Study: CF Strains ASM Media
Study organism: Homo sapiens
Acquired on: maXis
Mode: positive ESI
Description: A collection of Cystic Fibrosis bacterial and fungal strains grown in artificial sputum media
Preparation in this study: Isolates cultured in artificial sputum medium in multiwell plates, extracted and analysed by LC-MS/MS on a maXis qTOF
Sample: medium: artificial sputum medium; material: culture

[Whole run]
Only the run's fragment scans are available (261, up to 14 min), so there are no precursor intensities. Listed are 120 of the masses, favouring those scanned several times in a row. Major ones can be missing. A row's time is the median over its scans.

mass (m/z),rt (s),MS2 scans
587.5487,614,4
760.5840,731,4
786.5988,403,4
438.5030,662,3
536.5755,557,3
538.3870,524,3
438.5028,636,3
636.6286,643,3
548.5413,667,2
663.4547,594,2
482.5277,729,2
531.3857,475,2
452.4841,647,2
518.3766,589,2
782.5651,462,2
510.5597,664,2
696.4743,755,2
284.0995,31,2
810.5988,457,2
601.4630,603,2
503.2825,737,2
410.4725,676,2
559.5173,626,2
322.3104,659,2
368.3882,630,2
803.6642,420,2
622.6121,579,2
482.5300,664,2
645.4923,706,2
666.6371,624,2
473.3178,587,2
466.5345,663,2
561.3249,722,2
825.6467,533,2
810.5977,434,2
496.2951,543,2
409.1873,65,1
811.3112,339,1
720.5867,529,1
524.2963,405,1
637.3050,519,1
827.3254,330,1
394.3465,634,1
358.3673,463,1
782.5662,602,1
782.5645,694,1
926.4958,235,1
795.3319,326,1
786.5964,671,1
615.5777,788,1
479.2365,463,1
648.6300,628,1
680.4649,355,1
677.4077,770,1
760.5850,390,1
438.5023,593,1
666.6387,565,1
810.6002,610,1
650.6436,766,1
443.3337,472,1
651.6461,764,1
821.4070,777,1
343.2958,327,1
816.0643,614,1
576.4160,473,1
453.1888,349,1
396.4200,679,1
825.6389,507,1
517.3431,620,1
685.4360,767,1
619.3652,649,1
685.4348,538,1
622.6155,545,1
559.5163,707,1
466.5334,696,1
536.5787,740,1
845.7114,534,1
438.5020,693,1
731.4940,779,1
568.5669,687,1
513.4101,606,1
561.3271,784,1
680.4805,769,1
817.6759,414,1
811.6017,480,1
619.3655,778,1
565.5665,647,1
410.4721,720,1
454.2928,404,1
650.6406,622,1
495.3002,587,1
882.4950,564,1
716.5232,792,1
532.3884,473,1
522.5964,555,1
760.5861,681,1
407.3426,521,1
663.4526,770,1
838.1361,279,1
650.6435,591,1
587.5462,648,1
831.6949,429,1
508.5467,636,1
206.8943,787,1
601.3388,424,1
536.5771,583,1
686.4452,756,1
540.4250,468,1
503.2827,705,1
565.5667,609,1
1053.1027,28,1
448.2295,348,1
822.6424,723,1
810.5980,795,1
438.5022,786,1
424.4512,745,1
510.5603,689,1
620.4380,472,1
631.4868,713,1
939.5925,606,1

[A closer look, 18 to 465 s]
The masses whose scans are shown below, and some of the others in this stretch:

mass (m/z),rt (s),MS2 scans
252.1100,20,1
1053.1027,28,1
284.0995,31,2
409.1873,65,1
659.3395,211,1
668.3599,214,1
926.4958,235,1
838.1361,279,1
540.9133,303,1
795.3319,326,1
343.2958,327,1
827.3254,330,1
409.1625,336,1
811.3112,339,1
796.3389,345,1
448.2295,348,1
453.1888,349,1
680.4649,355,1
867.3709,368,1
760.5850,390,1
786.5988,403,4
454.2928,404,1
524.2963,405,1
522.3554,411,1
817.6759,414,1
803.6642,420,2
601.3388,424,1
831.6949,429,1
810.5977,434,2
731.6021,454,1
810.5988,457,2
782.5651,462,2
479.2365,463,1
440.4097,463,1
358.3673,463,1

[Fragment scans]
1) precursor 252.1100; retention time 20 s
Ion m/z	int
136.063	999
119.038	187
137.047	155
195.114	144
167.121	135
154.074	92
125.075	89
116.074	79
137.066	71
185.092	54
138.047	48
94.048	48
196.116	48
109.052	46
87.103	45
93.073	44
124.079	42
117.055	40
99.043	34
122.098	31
Tentatively Deoxyadenosine, Nc1ncnc2c1ncn2C1CC(O)C(CO)O1 or a related isomer (C10H13N5O3, [M+H]+).
Peak assignments:
109.052 C4H5N4+
117.055 C5H9O3+
185.092 C8H13N2O3+
Ranked candidates for C10H13N5O3 [M+H]+:
Deoxyadenosine, Nc1ncnc2c1ncn2C1CC(O)C(CO)O1 39%
5'-deoxyadenosine, CC1OC(n2cnc3c(N)ncnc32)C(O)C1O 6%
cordycepin, Nc1ncnc2c1ncn2C1OC(CO)CC1O 5%
something else 50%

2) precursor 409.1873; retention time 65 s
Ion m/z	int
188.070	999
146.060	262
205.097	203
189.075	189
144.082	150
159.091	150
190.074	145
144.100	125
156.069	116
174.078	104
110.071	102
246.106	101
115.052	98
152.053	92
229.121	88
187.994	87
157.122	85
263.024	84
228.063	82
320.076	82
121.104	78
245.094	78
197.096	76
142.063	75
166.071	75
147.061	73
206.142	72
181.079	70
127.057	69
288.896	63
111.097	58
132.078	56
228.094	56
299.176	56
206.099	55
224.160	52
Ion C22H25N4O4+, likely [M+H]+ of C22H24N4O4; structure open.
Peak assignments:
110.071 C5H8N3+
144.082 C10H10N+
146.060 C9H8NO+
157.122 C9H17O2+
159.091 C10H11N2+
188.070 C11H10NO2+
197.096 C14H13O+
205.097 C11H13N2O2+
229.121 C15H17O2+
245.094 C13H13N2O3+
299.176 C18H23N2O2+

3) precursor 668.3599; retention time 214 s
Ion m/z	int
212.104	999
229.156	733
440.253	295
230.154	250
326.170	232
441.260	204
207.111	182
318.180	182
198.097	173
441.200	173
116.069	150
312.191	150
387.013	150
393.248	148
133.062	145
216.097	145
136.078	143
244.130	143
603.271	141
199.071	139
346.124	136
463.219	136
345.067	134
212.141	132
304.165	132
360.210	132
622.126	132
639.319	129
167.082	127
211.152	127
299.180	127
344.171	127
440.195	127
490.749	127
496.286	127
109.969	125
Ion C30H50N7O10+, likely [M+H]+ of C30H49N7O10; structure open. Class: Peptidomimetics. This scan alone may not settle the call.
Peak assignments:
133.062 C4H9N2O3+
167.082 C8H11N2O2+
198.097 C6H16NO6+
212.104 C9H14N3O3+
216.097 C8H14N3O4+
229.156 C11H21N2O3+
230.154 C15H20NO+
304.165 C16H22N3O3+
441.200 C19H29N4O8+

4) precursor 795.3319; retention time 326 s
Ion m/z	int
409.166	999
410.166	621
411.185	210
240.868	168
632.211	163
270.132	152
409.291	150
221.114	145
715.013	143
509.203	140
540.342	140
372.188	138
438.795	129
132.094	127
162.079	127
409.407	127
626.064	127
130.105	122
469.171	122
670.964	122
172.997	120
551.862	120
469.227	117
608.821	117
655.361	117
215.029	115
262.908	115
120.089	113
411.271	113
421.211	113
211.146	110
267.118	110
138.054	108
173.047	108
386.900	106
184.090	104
Ion formula probably C44H52NaO12+. Another ion of the same compound would help confirm this.
Peak assignments:
221.114 C11H18NaO3+
421.211 C28H30NaO2+

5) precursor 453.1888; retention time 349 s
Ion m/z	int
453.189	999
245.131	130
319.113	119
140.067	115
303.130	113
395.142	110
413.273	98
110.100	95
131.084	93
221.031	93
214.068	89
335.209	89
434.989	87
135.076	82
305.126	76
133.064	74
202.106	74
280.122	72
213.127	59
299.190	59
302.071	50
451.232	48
Ion formula probably C24H30NaO7+. This scan alone may not settle the call.

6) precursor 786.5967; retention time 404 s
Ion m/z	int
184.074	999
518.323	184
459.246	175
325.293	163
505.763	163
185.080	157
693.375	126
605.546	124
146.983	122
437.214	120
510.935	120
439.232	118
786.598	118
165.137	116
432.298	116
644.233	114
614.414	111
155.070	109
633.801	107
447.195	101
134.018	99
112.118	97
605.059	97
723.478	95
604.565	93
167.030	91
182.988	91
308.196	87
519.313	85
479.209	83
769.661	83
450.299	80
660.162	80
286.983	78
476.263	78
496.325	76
The ion is C44H85NO8P+. This scan alone may not settle the call.

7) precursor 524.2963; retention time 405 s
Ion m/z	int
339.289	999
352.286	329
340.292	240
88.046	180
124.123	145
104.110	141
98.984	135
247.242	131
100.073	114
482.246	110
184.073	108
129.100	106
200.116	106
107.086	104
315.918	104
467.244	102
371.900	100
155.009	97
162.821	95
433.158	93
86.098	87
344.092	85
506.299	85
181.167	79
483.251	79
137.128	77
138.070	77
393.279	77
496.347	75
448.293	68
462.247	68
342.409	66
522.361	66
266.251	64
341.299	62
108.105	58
Ion C24H47NO9P+, likely [M+H]+ of C24H46NO9P; structure open. Class: Glycerophospholipids.
Peak assignments:
98.984 H4O4P+
107.086 C8H11+
184.073 C5H15NO4P+
247.242 C18H31+
339.289 C21H39O3+
352.286 C21H38NO3+

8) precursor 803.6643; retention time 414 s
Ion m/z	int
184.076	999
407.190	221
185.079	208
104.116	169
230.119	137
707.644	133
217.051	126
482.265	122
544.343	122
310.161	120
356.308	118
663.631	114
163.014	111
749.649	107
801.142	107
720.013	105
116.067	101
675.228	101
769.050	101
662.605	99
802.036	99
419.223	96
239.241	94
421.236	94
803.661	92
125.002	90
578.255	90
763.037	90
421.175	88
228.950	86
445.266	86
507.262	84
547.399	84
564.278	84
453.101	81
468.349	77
Ion formula probably C45H92N2O7P+.
Peak assignments:
184.076 C12H10NO+
217.051 C12H9O4+
230.119 C14H16NO2+
707.644 C40H88N2O5P+
749.649 C42H90N2O6P+
803.661 C45H92N2O7P+ (precursor)

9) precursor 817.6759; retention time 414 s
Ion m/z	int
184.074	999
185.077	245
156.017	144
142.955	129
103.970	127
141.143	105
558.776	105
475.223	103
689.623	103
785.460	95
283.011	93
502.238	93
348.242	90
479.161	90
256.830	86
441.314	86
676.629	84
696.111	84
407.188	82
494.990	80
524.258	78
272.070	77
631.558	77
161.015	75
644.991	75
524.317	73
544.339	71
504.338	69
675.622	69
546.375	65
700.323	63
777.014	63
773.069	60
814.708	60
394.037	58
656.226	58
Tentatively the lipid PC O-38:2 (C46H90NO7P, [M+NH4]+). This scan alone may not settle the call.

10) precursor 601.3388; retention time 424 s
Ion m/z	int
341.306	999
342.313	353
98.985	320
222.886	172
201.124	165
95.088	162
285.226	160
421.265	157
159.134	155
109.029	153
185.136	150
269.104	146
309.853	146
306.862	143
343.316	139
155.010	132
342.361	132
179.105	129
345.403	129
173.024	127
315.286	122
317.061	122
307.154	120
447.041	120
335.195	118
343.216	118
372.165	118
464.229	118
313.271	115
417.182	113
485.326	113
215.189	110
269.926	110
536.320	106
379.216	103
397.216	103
Tentatively the lipid LPI 18:0 (C27H53O12P, [M+H]+).

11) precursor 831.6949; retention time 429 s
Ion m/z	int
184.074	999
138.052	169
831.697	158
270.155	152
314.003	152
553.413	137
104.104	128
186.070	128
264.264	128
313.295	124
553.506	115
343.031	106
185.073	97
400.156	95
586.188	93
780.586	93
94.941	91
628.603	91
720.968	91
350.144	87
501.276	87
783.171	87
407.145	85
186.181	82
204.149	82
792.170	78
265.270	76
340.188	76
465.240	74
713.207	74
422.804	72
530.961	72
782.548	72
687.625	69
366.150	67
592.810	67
Probably SM 42:0;O4, C47H97N2O8P, as [M+H-H2O]+.
Peak assignments:
340.188 C14H31NO6P+
831.697 C47H96N2O7P+ (precursor)

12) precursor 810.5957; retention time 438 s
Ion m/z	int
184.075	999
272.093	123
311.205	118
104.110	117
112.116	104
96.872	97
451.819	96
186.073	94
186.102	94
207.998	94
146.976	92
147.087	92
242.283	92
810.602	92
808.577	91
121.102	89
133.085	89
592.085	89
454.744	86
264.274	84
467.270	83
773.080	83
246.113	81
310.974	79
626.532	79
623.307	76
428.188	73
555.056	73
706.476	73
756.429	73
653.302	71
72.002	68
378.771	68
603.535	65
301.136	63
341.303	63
Tentatively the lipid PC 38:4 (C46H84NO8P, [M+H]+).
Peak assignments:
121.102 C9H13+
184.075 C12H10NO+
242.283 C16H36N+
246.113 C14H16NO3+
272.093 C15H14NO4+
341.303 C21H41O3+
603.535 C39H71O4+
810.602 C46H85NO8P+ (precursor)

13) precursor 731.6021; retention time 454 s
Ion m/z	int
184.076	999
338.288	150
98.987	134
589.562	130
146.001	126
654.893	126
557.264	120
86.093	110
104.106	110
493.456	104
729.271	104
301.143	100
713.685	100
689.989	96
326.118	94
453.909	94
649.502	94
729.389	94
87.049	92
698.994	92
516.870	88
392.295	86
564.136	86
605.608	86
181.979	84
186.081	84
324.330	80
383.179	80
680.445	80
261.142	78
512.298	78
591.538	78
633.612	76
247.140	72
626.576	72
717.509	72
The ion is C41H84N2O6P+. This scan alone may not settle the call.
Peak assignments:
146.001 C4H5NO3P+
184.076 C12H10NO+

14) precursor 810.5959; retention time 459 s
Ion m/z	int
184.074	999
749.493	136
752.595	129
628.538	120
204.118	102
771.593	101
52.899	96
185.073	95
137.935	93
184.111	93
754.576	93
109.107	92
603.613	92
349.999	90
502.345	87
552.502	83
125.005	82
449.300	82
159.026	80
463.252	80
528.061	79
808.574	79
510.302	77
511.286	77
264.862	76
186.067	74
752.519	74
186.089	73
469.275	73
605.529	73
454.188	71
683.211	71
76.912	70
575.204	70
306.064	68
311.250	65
Probably PC 38:4, C46H84NO8P, as [M+H]+.
Peak assignments:
184.074 C5H15NO4P+
186.089 C5H17NO4P+
449.300 C23H46O6P+
469.275 C25H42O6P+
510.302 C27H45NO6P+
511.286 C27H44O7P+
552.502 C34H66NO4+
605.529 C35H74O5P+
628.538 C37H75NO4P+
752.519 C42H75NO8P+
752.595 C44H83NO6P+
754.576 C43H81NO7P+
771.593 C44H84O8P+

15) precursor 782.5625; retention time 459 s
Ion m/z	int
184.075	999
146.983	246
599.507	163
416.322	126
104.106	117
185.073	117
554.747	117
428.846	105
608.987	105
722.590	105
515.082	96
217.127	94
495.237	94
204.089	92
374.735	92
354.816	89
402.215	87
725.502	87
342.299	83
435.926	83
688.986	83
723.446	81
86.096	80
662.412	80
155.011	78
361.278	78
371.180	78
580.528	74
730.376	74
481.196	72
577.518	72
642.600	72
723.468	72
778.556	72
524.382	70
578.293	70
Probably PC 36:4, C44H80NO8P, as [M+H]+. This scan alone may not settle the call.
Peak assignments:
86.096 C5H12N+
104.106 C5H14NO+
146.983 C4H4O4P+
155.011 C3H8O5P+
342.299 C20H40NO3+
577.518 C37H69O4+
580.528 C36H70NO4+

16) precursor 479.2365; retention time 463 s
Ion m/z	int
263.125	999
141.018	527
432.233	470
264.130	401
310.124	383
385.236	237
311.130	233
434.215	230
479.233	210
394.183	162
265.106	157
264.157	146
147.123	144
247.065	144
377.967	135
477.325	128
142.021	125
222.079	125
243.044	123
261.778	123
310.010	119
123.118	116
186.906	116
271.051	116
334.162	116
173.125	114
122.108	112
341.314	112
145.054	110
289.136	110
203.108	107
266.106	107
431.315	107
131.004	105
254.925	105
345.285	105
Ion C22H36N2NaO8+, likely [M+Na]+ of C22H36N2O8; structure open. This scan alone may not settle the call.
Peak assignments:
123.118 C9H15+
141.018 C6H5O4+
203.108 C13H15O2+
289.136 C10H22N2NaO6+
310.124 C13H21NNaO6+
311.130 C19H19O4+
334.162 C16H25NNaO5+
385.236 C19H33N2O6+
434.215 C21H33NNaO7+
479.233 C22H36N2NaO8+ (precursor)

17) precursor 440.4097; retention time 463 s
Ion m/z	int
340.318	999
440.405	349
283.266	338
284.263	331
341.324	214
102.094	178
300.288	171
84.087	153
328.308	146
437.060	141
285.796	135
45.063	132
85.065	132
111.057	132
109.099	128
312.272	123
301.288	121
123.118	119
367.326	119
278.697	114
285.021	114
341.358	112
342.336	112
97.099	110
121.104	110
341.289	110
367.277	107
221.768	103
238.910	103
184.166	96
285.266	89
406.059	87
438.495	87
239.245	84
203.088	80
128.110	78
Ion formula probably C27H54NO3+. Some main peaks are unassigned, so the spectrum may be mixed.

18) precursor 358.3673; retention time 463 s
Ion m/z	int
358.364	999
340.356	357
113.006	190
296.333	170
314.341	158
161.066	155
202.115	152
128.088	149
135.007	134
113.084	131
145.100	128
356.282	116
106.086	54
Precursor loses H2O to 340.356. Fragments with one fitting formula: 106.086 C4H12NO2+. No confident formula. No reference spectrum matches.

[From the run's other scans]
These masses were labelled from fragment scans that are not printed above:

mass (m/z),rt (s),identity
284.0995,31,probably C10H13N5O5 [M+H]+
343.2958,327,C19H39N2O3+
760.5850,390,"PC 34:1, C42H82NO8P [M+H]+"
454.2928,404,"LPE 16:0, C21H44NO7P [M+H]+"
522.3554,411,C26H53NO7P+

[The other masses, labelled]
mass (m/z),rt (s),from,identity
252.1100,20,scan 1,"tentatively Deoxyadenosine or an isomer, C10H13N5O3 [M+H]+"
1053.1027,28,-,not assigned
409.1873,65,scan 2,probably C22H24N4O4 [M+H]+
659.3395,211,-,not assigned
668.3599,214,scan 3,probably C30H49N7O10 [M+H]+
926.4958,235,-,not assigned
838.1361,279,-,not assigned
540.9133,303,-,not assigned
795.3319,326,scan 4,tentatively C44H52NaO12+
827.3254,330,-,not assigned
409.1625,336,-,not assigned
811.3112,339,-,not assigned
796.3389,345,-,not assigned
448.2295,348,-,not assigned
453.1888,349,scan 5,tentatively C24H30NaO7+
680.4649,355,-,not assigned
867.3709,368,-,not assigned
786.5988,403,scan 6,probably C44H85NO8P+
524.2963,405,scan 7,probably C24H46NO9P [M+H]+
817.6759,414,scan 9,"tentatively PC O-38:2, C46H90NO7P [M+NH4]+"
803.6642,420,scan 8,tentatively C45H92N2O7P+
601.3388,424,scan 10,"tentatively LPI 18:0, C27H53O12P [M+H]+"
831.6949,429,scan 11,"likely SM 42:0;O4, C47H97N2O8P [M+H-H2O]+"
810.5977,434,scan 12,"tentatively PC 38:4, C46H84NO8P [M+H]+"
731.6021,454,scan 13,probably C41H84N2O6P+
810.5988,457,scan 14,"likely PC 38:4, C46H84NO8P [M+H]+"
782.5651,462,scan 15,"likely PC 36:4, C44H80NO8P [M+H]+"
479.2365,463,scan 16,probably C22H36N2O8 [M+Na]+
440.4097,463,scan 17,tentatively C27H54NO3+ (the spectrum may be mixed)
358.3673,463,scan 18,not assigned